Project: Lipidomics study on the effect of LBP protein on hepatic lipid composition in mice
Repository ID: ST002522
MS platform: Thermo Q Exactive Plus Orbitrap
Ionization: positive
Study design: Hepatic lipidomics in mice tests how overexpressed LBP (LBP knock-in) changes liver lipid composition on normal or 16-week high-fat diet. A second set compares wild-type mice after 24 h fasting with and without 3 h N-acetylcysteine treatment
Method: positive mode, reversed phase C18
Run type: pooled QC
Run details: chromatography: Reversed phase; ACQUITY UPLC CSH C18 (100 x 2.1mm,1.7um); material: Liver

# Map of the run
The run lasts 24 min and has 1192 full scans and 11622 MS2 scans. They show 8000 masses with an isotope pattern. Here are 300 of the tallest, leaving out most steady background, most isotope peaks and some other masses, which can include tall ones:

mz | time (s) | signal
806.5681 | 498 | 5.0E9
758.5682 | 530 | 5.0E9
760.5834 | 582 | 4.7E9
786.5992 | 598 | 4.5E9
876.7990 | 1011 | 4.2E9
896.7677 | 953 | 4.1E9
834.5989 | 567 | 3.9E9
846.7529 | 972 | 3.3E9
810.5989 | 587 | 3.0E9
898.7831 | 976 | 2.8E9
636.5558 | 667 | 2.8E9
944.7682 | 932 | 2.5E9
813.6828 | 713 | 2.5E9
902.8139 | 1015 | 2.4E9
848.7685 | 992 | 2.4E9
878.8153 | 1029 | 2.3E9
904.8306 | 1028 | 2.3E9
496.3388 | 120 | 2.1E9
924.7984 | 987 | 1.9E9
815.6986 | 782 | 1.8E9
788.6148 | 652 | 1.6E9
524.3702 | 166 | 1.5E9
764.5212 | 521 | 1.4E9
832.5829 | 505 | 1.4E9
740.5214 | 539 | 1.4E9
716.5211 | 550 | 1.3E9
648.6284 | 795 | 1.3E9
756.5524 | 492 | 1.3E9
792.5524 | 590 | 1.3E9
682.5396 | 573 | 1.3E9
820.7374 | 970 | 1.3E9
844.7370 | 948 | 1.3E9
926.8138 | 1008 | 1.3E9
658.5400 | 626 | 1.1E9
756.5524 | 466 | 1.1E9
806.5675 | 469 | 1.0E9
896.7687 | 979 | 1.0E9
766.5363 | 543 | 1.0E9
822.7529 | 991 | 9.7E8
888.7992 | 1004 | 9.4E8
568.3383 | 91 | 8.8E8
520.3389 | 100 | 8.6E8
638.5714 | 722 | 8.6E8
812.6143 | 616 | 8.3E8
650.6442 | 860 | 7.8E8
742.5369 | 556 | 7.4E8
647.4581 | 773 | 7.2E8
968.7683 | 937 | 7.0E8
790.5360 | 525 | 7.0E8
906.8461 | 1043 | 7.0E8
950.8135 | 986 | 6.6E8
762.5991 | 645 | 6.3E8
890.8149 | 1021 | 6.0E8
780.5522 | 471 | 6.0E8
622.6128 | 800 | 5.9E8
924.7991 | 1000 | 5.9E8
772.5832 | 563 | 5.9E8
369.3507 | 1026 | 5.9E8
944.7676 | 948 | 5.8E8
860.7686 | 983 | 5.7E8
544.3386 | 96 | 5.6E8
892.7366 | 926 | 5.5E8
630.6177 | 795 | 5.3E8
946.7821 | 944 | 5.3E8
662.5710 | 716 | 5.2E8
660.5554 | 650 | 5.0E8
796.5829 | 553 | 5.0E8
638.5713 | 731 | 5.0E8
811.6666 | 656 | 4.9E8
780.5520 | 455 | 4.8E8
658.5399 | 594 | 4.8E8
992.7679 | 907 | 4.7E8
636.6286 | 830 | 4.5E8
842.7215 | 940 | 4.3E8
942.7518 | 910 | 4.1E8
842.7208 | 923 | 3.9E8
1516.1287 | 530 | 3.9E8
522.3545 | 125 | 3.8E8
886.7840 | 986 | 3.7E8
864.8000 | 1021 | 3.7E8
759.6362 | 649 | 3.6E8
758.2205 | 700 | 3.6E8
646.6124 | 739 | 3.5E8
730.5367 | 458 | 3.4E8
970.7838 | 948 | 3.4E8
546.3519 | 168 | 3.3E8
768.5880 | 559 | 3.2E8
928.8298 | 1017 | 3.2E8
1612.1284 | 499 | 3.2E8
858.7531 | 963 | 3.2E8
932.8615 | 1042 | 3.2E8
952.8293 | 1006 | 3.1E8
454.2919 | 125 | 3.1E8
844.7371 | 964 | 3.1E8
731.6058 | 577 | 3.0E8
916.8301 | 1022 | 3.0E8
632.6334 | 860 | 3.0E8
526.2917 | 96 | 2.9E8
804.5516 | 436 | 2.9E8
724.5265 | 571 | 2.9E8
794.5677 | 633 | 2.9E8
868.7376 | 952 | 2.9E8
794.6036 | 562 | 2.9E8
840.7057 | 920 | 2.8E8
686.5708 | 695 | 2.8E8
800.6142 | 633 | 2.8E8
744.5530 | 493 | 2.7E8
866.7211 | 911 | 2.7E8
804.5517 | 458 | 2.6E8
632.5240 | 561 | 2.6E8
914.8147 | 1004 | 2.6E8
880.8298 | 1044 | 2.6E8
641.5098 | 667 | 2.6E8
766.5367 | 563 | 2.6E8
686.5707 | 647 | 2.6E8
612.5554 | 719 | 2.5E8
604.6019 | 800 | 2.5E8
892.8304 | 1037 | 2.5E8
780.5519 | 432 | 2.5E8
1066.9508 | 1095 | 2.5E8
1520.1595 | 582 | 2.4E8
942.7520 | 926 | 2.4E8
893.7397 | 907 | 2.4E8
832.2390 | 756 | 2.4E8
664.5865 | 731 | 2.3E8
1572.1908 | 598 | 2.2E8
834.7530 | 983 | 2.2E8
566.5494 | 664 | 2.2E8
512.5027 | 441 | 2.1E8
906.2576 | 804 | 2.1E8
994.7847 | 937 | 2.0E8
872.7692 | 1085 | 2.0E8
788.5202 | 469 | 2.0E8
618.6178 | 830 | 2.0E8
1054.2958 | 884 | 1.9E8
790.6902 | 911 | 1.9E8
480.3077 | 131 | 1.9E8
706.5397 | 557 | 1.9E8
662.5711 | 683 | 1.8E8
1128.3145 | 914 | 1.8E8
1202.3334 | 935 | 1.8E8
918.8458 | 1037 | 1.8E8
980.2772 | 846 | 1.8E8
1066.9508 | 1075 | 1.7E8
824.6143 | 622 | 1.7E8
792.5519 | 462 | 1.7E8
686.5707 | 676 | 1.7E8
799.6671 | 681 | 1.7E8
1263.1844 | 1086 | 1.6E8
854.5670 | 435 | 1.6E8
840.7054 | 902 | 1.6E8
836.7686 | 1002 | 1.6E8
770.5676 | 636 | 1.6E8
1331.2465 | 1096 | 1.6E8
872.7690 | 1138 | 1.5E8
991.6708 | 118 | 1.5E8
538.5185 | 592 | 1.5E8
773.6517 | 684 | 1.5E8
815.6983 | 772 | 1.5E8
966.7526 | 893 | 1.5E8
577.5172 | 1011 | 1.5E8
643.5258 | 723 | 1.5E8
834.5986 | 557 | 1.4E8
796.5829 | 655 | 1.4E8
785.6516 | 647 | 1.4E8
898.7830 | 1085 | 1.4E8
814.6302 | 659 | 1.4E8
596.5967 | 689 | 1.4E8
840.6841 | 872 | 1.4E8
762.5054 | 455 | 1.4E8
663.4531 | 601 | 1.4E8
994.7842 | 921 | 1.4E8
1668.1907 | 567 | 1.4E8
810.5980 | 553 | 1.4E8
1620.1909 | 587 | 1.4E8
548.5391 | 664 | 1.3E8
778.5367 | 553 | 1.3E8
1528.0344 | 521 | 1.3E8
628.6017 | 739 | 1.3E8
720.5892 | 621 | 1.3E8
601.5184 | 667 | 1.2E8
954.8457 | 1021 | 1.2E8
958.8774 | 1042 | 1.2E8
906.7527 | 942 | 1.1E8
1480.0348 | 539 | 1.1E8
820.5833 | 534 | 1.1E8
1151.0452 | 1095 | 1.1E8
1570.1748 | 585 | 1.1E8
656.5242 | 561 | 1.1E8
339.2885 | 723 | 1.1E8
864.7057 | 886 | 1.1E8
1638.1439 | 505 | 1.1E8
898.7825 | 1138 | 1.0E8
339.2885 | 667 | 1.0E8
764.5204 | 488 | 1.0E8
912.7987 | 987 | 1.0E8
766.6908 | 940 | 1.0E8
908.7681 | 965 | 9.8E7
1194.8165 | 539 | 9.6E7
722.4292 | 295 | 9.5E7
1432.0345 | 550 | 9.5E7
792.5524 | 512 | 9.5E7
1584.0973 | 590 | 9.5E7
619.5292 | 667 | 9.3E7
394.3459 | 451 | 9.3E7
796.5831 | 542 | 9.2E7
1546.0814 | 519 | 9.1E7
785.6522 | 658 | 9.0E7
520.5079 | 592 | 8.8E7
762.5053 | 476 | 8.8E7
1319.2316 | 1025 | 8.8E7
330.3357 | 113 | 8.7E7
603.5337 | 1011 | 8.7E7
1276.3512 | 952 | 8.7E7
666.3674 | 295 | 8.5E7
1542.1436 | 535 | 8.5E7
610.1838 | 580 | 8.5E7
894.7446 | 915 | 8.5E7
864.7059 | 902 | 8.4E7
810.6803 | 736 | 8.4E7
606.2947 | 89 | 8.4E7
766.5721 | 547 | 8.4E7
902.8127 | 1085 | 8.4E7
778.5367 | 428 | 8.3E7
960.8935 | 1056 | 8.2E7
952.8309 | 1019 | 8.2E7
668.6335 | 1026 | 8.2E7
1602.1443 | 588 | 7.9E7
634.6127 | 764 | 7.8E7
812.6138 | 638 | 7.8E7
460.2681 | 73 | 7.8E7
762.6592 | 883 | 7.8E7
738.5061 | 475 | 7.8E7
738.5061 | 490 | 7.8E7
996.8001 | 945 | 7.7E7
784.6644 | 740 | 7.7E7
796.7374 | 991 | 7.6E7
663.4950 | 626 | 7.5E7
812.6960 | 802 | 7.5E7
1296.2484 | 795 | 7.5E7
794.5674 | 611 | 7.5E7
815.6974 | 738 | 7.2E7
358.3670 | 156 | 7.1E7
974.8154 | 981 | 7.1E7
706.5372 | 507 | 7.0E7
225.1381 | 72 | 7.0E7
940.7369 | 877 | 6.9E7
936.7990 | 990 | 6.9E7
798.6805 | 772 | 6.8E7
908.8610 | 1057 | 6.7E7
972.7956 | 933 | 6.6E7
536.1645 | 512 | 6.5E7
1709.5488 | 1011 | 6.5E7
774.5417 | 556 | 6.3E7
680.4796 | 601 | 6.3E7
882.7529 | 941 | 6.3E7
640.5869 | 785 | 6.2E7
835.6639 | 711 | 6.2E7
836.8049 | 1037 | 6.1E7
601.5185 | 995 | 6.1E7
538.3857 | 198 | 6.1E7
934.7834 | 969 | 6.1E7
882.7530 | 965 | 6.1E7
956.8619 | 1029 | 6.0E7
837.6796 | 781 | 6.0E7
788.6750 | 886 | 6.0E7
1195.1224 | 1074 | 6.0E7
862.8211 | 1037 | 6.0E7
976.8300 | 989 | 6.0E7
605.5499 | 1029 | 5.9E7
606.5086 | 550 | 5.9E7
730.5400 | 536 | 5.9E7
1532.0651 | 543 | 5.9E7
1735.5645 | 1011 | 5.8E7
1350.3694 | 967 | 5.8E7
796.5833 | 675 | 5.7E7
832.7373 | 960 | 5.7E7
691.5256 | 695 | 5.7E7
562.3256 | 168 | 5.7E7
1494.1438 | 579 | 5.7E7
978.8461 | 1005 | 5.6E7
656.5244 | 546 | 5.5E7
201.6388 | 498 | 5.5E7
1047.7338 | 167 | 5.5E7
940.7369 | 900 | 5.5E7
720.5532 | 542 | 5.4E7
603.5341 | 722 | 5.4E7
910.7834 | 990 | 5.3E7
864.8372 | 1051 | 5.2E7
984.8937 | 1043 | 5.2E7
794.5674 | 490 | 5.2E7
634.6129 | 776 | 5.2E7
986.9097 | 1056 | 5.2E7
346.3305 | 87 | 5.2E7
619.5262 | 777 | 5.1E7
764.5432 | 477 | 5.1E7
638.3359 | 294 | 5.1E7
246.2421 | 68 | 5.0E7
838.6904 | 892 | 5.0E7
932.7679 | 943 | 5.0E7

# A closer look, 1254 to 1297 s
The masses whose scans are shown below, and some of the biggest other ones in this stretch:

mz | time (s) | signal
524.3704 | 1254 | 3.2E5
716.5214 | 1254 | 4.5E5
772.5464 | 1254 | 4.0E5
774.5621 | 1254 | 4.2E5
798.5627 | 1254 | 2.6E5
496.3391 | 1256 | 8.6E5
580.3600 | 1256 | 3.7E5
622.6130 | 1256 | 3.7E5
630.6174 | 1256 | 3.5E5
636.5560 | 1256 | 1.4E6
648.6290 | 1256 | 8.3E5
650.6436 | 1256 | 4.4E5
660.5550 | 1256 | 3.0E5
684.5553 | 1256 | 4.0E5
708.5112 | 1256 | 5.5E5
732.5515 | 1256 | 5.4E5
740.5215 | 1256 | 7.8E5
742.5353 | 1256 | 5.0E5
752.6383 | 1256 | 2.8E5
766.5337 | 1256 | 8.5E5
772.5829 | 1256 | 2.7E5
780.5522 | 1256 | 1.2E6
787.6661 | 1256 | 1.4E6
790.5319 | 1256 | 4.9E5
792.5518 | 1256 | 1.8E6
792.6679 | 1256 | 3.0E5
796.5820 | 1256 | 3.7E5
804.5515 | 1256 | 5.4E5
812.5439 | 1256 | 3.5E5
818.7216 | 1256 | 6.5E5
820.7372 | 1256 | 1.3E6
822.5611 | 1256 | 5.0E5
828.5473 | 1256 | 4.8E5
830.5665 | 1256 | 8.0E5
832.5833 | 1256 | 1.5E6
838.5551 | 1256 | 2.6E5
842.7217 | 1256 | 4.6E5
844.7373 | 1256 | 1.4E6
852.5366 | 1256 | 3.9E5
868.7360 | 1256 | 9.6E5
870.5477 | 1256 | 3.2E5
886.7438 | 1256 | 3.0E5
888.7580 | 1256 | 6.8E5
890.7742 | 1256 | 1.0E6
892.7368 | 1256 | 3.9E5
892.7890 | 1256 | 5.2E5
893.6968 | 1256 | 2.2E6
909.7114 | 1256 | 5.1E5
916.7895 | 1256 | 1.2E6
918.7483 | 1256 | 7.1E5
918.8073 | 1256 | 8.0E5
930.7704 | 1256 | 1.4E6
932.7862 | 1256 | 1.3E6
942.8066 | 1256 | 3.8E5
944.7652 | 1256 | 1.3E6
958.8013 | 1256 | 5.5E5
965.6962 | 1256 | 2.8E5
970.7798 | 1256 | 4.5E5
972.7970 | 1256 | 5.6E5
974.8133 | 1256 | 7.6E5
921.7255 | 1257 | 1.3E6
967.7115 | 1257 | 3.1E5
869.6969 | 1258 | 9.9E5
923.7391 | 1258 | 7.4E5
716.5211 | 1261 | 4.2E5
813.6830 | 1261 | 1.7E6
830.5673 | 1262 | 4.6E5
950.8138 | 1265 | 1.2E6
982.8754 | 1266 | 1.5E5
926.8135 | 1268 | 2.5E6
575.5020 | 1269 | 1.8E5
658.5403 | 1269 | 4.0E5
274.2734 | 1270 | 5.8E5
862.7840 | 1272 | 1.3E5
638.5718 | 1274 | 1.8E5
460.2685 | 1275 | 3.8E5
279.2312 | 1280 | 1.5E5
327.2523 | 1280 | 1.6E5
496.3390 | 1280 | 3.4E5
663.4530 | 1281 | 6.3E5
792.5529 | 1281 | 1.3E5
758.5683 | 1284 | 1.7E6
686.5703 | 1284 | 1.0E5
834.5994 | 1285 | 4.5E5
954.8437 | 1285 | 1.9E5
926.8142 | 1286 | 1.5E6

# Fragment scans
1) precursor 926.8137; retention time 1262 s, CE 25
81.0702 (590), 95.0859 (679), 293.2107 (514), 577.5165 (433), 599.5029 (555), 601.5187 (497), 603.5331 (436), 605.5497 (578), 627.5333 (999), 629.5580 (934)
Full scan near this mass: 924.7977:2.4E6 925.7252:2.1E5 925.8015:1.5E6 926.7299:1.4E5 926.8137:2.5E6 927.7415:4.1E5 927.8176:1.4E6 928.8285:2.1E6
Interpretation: Composition C59H108NO6+; not identified further. Likely class: Glycerolipids.
Peak assignments:
- 81.0702 = C6H9+
- 95.0859 = C7H11+
- 293.2107 = C18H29O3+
- 599.5029 = C39H67O4+
- 601.5187 = C39H69O4+
- 603.5331 = C39H71O4+
- 605.5497 = C39H73O4+
- 627.5333 = C41H71O4+

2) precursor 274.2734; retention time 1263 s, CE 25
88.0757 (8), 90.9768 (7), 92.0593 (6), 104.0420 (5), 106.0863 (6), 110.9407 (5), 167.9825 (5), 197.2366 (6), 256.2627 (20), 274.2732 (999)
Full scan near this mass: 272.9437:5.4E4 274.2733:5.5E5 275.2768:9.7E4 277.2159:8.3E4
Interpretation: Composition C16H36NO2+; not identified further.

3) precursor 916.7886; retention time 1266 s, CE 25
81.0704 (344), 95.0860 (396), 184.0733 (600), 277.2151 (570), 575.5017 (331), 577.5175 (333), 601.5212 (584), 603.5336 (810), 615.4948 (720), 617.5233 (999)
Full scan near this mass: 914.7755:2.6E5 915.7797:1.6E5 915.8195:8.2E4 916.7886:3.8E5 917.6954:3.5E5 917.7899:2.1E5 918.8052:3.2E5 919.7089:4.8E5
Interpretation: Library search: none. No formula scored well. Small ions: 95.0860 C7H11+, 81.0704 C6H9+.

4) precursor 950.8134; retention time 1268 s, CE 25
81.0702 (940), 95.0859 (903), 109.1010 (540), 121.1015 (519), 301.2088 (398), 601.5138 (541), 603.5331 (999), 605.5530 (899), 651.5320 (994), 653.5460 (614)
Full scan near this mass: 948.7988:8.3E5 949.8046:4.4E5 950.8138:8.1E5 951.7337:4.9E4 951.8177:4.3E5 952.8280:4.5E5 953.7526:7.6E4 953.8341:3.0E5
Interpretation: Best ion formula, uncertain: C61H108NO6+. Likely class: Glycerolipids.
Peak assignments:
- 81.0702 = C6H9+
- 95.0859 = C7H11+
- 109.1010 = C8H13+
- 121.1015 = C9H13+
- 603.5331 = C39H71O4+
- 605.5530 = C39H73O4+

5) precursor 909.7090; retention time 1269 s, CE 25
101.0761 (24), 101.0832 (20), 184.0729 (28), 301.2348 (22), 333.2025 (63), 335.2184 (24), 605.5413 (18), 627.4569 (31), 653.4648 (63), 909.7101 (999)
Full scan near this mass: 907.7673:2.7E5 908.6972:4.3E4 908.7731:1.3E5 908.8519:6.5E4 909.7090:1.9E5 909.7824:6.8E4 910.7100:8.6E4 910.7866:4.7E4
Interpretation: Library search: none. No formula scored well.

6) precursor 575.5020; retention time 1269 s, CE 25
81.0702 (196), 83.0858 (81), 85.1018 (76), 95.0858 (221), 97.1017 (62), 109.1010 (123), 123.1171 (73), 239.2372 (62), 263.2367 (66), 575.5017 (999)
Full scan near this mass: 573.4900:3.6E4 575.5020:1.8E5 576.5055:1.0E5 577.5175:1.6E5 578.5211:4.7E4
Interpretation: Composition C37H67O4+; not identified further. Likely class: Glycerolipids. This scan alone may not settle the call.
Peak assignments:
- 81.0702 = C6H9+
- 83.0858 = C6H11+
- 85.1018 = C6H13+
- 95.0858 = C7H11+
- 97.1017 = C7H13+
- 109.1010 = C8H13+
- 123.1171 = C9H15+
- 239.2372 = C16H31O+
- 263.2367 = C18H31O+
- 575.5017 = C37H67O4+ precursor

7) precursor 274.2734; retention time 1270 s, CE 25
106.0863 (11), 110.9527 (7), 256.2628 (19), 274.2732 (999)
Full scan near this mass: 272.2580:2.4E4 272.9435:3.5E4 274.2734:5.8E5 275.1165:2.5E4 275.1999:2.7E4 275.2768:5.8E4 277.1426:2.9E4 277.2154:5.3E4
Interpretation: Composition C16H36NO2+; not identified further.

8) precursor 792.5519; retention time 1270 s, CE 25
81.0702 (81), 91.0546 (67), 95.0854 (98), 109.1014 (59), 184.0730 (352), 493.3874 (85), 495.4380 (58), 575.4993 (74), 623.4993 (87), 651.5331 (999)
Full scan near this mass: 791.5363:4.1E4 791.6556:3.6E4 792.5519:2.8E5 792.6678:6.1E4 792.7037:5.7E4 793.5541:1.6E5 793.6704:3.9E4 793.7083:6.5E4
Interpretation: Composition C45H79NO8P+; not identified further.

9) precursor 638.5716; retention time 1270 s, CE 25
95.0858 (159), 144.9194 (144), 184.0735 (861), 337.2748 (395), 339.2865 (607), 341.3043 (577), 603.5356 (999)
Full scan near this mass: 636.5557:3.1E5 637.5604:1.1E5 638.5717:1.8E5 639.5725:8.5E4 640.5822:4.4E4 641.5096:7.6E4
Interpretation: Fragments are those of a diacylglycerol. Mass fits DG 18:0_18:2, C39H72O5, as [M+NH4]+.
Peak assignments:
- 95.0858 = C7H11+
- 337.2748 = C21H37O3+
- 341.3043 = C21H41O3+
- 603.5356 = C39H71O4+

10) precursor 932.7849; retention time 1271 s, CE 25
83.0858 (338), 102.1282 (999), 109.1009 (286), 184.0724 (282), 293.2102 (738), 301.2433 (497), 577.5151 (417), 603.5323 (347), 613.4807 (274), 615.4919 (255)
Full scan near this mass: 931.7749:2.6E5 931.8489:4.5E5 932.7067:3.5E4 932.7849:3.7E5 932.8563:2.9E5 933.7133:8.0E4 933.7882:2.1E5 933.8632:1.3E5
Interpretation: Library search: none. No formula scored well. Small ions: 109.1009 C8H13+, 102.1282 C6H16N+, 83.0858 C6H11+.

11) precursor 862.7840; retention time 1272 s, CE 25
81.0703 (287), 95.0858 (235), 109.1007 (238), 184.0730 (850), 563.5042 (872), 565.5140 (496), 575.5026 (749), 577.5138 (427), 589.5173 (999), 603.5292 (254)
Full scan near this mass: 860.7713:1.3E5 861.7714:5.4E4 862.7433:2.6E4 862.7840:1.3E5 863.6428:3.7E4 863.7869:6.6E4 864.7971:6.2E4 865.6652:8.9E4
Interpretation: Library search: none. No formula scored well. Small ions: 109.1007 C8H13+, 95.0858 C7H11+, 81.0703 C6H9+.

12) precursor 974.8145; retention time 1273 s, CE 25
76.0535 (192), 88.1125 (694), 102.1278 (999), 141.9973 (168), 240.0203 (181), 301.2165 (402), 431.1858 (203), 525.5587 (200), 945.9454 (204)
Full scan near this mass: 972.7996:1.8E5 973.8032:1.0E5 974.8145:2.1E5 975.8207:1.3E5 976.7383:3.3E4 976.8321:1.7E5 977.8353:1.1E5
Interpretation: Best ion formula, uncertain: C63H108NO6+.
Peak assignments:
- 301.2165 = C20H29O2+

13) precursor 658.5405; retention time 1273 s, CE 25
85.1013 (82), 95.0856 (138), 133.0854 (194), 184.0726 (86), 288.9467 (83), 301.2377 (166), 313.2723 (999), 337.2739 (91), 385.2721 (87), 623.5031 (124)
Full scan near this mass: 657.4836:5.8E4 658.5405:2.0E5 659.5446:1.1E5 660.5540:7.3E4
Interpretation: Composition C41H72NO5+; not identified further.

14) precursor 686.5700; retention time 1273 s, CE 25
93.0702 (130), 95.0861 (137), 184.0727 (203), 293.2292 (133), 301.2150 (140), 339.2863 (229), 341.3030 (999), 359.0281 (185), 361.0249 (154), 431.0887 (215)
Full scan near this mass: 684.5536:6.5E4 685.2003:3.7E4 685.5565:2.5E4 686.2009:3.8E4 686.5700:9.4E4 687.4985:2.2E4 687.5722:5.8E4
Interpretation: Best ion formula, uncertain: C43H76NO5+. This scan alone may not settle the call.

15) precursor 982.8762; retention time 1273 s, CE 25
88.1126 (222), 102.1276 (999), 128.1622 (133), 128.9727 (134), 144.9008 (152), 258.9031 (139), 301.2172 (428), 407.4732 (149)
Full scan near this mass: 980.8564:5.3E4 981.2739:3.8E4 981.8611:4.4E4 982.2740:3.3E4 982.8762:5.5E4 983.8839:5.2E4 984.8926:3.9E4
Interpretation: Best ion formula, uncertain: C63H116NO6+. Likely class: Glycerolipids.
Peak assignments:
- 301.2172 = C20H29O2+

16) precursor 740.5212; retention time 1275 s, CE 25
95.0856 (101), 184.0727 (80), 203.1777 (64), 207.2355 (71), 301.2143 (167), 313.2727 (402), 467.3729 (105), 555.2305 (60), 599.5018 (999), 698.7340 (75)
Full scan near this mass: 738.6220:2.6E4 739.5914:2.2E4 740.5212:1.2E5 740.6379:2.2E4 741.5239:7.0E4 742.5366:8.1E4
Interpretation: Composition C41H75NO8P+; not identified further. Likely class: Glycerophospholipids. This scan alone may not settle the call.
Peak assignments:
- 95.0856 = C7H11+
- 184.0727 = C5H15NO4P+
- 467.3729 = C28H51O5+
- 599.5018 = C39H67O4+

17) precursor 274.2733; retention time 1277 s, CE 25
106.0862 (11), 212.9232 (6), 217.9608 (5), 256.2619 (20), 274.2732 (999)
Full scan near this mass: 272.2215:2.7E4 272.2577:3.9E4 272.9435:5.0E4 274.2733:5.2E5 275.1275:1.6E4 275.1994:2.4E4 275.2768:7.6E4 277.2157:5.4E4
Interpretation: Composition C16H36NO2+; not identified further.

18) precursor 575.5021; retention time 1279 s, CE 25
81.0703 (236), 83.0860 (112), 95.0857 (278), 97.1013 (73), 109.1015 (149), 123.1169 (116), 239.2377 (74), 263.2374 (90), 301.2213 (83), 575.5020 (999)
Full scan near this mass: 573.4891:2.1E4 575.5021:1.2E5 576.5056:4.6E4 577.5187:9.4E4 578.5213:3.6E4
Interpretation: Composition C37H67O4+; not identified further. Likely class: Glycerolipids. This scan alone may not settle the call.
Peak assignments:
- 81.0703 = C6H9+
- 83.0860 = C6H11+
- 95.0857 = C7H11+
- 97.1013 = C7H13+
- 109.1015 = C8H13+
- 123.1169 = C9H15+
- 239.2377 = C16H31O+
- 263.2374 = C18H31O+
- 575.5020 = C37H67O4+ precursor

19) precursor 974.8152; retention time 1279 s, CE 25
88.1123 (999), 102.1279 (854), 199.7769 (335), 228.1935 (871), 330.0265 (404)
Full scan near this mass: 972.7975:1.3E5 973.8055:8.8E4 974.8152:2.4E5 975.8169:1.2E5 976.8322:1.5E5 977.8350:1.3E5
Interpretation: Best ion formula, uncertain: C63H108NO6+. Likely class: Glycerolipids.

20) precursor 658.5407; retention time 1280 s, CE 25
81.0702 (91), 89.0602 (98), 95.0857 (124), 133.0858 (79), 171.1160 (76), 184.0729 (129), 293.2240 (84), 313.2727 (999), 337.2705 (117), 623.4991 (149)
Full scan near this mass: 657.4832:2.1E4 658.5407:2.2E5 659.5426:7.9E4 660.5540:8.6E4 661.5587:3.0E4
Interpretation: Composition C41H72NO5+; not identified further. This scan alone may not settle the call.

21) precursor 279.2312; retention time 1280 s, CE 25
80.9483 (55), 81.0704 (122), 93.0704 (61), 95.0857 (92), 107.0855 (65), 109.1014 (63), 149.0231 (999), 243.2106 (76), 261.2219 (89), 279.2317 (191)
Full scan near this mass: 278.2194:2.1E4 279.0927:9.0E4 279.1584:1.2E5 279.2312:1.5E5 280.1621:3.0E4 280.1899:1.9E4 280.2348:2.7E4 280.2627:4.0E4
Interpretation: Composition C18H31O2+; not identified further. The spectrum may be mixed.

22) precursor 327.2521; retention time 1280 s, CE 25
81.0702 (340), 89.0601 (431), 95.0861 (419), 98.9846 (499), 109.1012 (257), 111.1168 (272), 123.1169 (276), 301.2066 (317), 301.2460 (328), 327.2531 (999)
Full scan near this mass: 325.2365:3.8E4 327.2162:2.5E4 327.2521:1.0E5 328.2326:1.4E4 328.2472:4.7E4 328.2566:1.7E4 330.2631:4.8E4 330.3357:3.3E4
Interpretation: Best ion formula, uncertain: C19H35O4+.
Peak assignments:
- 81.0702 = C6H9+
- 95.0861 = C7H11+
- 109.1012 = C8H13+
- 111.1168 = C8H15+
- 123.1169 = C9H15+
- 327.2531 = C19H35O4+ precursor

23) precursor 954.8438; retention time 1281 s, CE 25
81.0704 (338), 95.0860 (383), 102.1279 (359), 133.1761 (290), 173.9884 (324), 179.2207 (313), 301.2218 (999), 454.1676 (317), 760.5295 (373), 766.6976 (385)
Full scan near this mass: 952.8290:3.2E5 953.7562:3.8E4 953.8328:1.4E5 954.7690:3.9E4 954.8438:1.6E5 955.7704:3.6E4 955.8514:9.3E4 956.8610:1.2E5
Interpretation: Best ion formula, uncertain: C61H112NO6+. This scan alone may not settle the call.

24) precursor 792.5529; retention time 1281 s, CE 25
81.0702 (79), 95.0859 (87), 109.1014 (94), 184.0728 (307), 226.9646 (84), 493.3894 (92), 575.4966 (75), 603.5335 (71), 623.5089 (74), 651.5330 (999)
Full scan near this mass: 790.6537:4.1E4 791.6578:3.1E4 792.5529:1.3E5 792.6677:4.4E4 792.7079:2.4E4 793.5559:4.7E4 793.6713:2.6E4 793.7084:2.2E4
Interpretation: Composition C45H79NO8P+; not identified further.

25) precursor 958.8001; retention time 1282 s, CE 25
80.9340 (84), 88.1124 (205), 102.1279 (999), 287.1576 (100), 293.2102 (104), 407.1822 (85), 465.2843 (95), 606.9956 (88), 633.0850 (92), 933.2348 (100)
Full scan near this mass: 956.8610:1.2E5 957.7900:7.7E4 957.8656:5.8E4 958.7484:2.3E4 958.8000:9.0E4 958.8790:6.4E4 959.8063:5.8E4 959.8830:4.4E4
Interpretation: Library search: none. No formula scored well. Small ions: 102.1279 C6H16N+, 88.1124 C5H14N+.

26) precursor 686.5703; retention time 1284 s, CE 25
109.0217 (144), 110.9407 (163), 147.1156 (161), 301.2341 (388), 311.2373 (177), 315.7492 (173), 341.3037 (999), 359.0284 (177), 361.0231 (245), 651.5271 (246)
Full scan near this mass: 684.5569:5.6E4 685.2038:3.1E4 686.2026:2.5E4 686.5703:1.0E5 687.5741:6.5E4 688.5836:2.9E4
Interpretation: Best ion formula, uncertain: C43H76NO5+. This scan alone may not settle the call.

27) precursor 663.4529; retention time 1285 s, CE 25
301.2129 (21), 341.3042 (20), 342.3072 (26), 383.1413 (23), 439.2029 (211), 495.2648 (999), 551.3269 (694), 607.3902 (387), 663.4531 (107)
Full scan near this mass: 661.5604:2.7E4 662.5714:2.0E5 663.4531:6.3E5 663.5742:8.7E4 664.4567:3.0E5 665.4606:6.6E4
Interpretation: Neutral formula C42H63O4P ([M+H]+); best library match Tris(2,4-di-tert-butylphenyl)phosphate, SMILES c1(C(C)(C)C)cc(C(C)(C)C)ccc1OP(=O)(Oc1ccc(C(C)(C)C)cc1C(C)(C)C)Oc1ccc(C(C)(C)C)cc1C(C)(C)C. Isomers are not excluded. Belongs to Organic acids and derivatives / Organic phosphoric acids and derivatives.
Peak assignments:
- 383.1413 = C22H24O4P+
- 439.2029 = C26H32O4P+
- 495.2648 = C30H40O4P+
- 607.3902 = C38H56O4P+
- 663.4531 = C42H64O4P+ precursor

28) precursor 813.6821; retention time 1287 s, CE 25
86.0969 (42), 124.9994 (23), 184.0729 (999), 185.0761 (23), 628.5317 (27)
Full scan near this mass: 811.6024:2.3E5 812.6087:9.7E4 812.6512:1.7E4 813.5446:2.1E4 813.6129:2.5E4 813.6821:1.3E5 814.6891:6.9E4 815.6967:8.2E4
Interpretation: [M+H]+ of SM 42:2;O2, C47H93N2O6P (rule-based lipid annotation). Only the total of carbons and double bonds is known.
Peak assignments:
- 86.0969 = C5H12N+
- 184.0729 = C5H15NO4P+

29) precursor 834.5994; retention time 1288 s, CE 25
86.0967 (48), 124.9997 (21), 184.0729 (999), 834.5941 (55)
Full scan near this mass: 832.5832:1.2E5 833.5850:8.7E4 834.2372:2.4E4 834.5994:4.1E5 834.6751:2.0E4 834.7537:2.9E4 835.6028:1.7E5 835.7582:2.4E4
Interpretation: C48H85NO8P+; most likely C48H84NO8P as [M+H]+. No structure assigned. Likely class: Glycerophospholipids.
Peak assignments:
- 86.0967 = C5H12N+
- 184.0729 = C5H15NO4P+
- 834.5941 = C48H85NO8P+ precursor

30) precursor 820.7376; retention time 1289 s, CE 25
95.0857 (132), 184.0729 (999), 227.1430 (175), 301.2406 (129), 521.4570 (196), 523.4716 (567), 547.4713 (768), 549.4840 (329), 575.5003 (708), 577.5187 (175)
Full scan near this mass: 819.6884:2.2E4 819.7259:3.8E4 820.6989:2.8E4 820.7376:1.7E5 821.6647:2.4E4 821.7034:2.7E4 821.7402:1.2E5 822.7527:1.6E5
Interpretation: Lipid: TG 48:2 (C51H94O6, [M+NH4]+).
Peak assignments:
- 95.0857 = C7H11+
- 227.1430 = C16H19O+
- 301.2406 = C20H31NO+•
- 521.4570 = C33H61O4+
- 523.4716 = C33H63O4+
- 547.4713 = C35H63O4+
- 577.5187 = C37H69O4+

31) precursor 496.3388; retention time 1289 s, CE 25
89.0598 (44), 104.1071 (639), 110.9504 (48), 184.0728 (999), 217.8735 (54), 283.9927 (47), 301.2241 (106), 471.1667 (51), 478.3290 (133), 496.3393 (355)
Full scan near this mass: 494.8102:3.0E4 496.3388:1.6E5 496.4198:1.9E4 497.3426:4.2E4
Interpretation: LPC 16:0, C24H50NO7P, [M+H]+; lysophosphatidylcholine by its class-specific fragments.
Peak assignments:
- 104.1071 = C5H14NO+
- 184.0728 = C5H15NO4P+
- 478.3290 = C24H49NO6P+
- 496.3393 = C24H51NO7P+ precursor

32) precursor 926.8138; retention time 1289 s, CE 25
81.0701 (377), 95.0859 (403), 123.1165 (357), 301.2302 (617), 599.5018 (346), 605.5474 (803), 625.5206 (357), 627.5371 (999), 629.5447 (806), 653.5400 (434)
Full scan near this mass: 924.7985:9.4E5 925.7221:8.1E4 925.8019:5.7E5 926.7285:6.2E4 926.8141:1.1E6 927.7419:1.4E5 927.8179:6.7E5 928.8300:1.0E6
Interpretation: Composition C59H108NO6+; not identified further. Likely class: Glycerolipids.
Peak assignments:
- 81.0701 = C6H9+
- 95.0859 = C7H11+
- 123.1165 = C9H15+
- 599.5018 = C39H67O4+
- 625.5206 = C41H69O4+
- 627.5371 = C41H71O4+
- 653.5400 = C42H71NO4+•

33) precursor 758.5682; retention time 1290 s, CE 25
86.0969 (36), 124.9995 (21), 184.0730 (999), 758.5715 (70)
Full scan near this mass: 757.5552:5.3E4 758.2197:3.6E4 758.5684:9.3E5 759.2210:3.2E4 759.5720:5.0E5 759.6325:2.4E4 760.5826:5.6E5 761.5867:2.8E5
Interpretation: Lipid PC 34:2 (C42H80NO8P, [M+H]+); chains and positions are not fixed.
Peak assignments:
- 184.0730 = C5H15NO4P+
- 758.5715 = C42H81NO8P+ precursor

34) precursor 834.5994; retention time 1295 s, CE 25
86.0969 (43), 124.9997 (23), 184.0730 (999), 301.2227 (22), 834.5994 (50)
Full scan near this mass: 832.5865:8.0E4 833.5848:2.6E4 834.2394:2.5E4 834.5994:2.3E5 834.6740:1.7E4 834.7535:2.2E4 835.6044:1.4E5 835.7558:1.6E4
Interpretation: C48H85NO8P+; most likely C48H84NO8P as [M+H]+. No structure assigned. Likely class: Glycerophospholipids.
Peak assignments:
- 86.0969 = C5H12N+
- 184.0730 = C5H15NO4P+
- 834.5994 = C48H85NO8P+ precursor

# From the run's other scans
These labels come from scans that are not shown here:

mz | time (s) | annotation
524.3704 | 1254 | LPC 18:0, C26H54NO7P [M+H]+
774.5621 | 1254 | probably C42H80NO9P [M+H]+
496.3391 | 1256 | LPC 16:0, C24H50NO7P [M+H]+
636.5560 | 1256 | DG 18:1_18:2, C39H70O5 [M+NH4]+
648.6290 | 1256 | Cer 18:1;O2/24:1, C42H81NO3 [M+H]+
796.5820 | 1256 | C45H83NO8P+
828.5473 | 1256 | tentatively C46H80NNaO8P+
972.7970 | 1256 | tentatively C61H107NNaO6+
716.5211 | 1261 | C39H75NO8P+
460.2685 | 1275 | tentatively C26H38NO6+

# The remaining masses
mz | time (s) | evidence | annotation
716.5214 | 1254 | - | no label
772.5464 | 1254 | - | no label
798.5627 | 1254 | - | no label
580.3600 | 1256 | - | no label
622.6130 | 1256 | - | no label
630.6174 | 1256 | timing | probably [M+H-H2O]+ of the molecule that gives 648.6290 (Cer 18:1;O2/24:1)
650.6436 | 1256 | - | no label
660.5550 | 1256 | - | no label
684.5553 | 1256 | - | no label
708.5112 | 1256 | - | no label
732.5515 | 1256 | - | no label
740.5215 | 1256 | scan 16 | probably C41H75NO8P+
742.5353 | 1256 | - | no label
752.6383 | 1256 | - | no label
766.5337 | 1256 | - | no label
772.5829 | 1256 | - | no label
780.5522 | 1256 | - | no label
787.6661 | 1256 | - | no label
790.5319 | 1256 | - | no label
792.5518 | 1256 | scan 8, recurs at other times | probably C45H79NO8P+ (perhaps background, or a peak's tail)
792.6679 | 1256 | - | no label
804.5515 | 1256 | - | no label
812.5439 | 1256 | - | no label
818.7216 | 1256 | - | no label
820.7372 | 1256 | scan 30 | TG 48:2, C51H94O6 [M+NH4]+
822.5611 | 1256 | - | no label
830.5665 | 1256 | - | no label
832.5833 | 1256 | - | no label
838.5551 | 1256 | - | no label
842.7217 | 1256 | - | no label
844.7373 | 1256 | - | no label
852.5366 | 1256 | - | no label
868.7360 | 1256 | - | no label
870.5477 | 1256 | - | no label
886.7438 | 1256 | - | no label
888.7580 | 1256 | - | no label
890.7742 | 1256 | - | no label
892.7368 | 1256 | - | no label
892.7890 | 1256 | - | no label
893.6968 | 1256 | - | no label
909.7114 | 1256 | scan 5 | no label
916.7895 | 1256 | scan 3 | no label
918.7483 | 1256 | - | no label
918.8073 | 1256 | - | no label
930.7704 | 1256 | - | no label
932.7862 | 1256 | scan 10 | no label
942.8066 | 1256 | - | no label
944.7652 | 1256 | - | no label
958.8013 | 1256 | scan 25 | no label
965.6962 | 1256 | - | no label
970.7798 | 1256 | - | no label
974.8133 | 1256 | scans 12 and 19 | tentatively C63H108NO6+
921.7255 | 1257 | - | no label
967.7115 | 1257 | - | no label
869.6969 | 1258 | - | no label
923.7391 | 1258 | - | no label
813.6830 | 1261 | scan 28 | SM 42:2;O2, C47H93N2O6P [M+H]+
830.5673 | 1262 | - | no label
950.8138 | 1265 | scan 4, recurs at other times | tentatively C61H108NO6+ (perhaps background, or a peak's tail)
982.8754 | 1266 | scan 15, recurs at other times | tentatively C63H116NO6+ (perhaps background, or a peak's tail)
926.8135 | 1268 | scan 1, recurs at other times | C59H108NO6+ (perhaps background, or a peak's tail)
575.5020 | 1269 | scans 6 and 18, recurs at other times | probably C37H67O4+ (perhaps background, or a peak's tail)
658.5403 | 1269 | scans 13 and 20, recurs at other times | probably C41H72NO5+ (perhaps background, or a peak's tail)
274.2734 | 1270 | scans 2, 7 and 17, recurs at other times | probably C16H36NO2+ (perhaps background, or a peak's tail)
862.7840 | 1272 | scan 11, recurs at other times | no label (perhaps background, or a peak's tail)
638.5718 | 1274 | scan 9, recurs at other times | DG 18:0_18:2, C39H72O5 [M+NH4]+ (perhaps background, or a peak's tail)
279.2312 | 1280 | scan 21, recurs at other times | probably C18H31O2+ (the spectrum may be mixed) (perhaps background, or a peak's tail)
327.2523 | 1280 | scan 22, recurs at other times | tentatively C19H35O4+ (perhaps background, or a peak's tail)
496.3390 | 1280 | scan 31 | LPC 16:0, C24H50NO7P [M+H]+
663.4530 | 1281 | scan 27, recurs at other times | putatively Tris(2,4-di-tert-butylphenyl)phosphate, C42H63O4P [M+H]+, usually a lab contaminant (perhaps background, or a peak's tail)
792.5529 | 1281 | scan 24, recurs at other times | probably C45H79NO8P+ (perhaps background, or a peak's tail)
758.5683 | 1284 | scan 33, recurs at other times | PC 34:2, C42H80NO8P [M+H]+ (perhaps background, or a peak's tail)
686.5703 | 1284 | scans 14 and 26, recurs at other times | tentatively C43H76NO5+ (perhaps background, or a peak's tail)
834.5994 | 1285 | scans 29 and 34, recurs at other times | probably C48H84NO8P [M+H]+ (perhaps background, or a peak's tail)
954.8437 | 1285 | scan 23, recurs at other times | tentatively C61H112NO6+ (perhaps background, or a peak's tail)
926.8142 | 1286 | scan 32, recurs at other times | C59H108NO6+ (perhaps background, or a peak's tail)

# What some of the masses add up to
- At 1256 s, 2 masses probably come from one molecule, Cer 18:1;O2/24:1 (C42H81NO3): 648.6290 [M+H]+ and 630.6174 [M+H-H2O]+.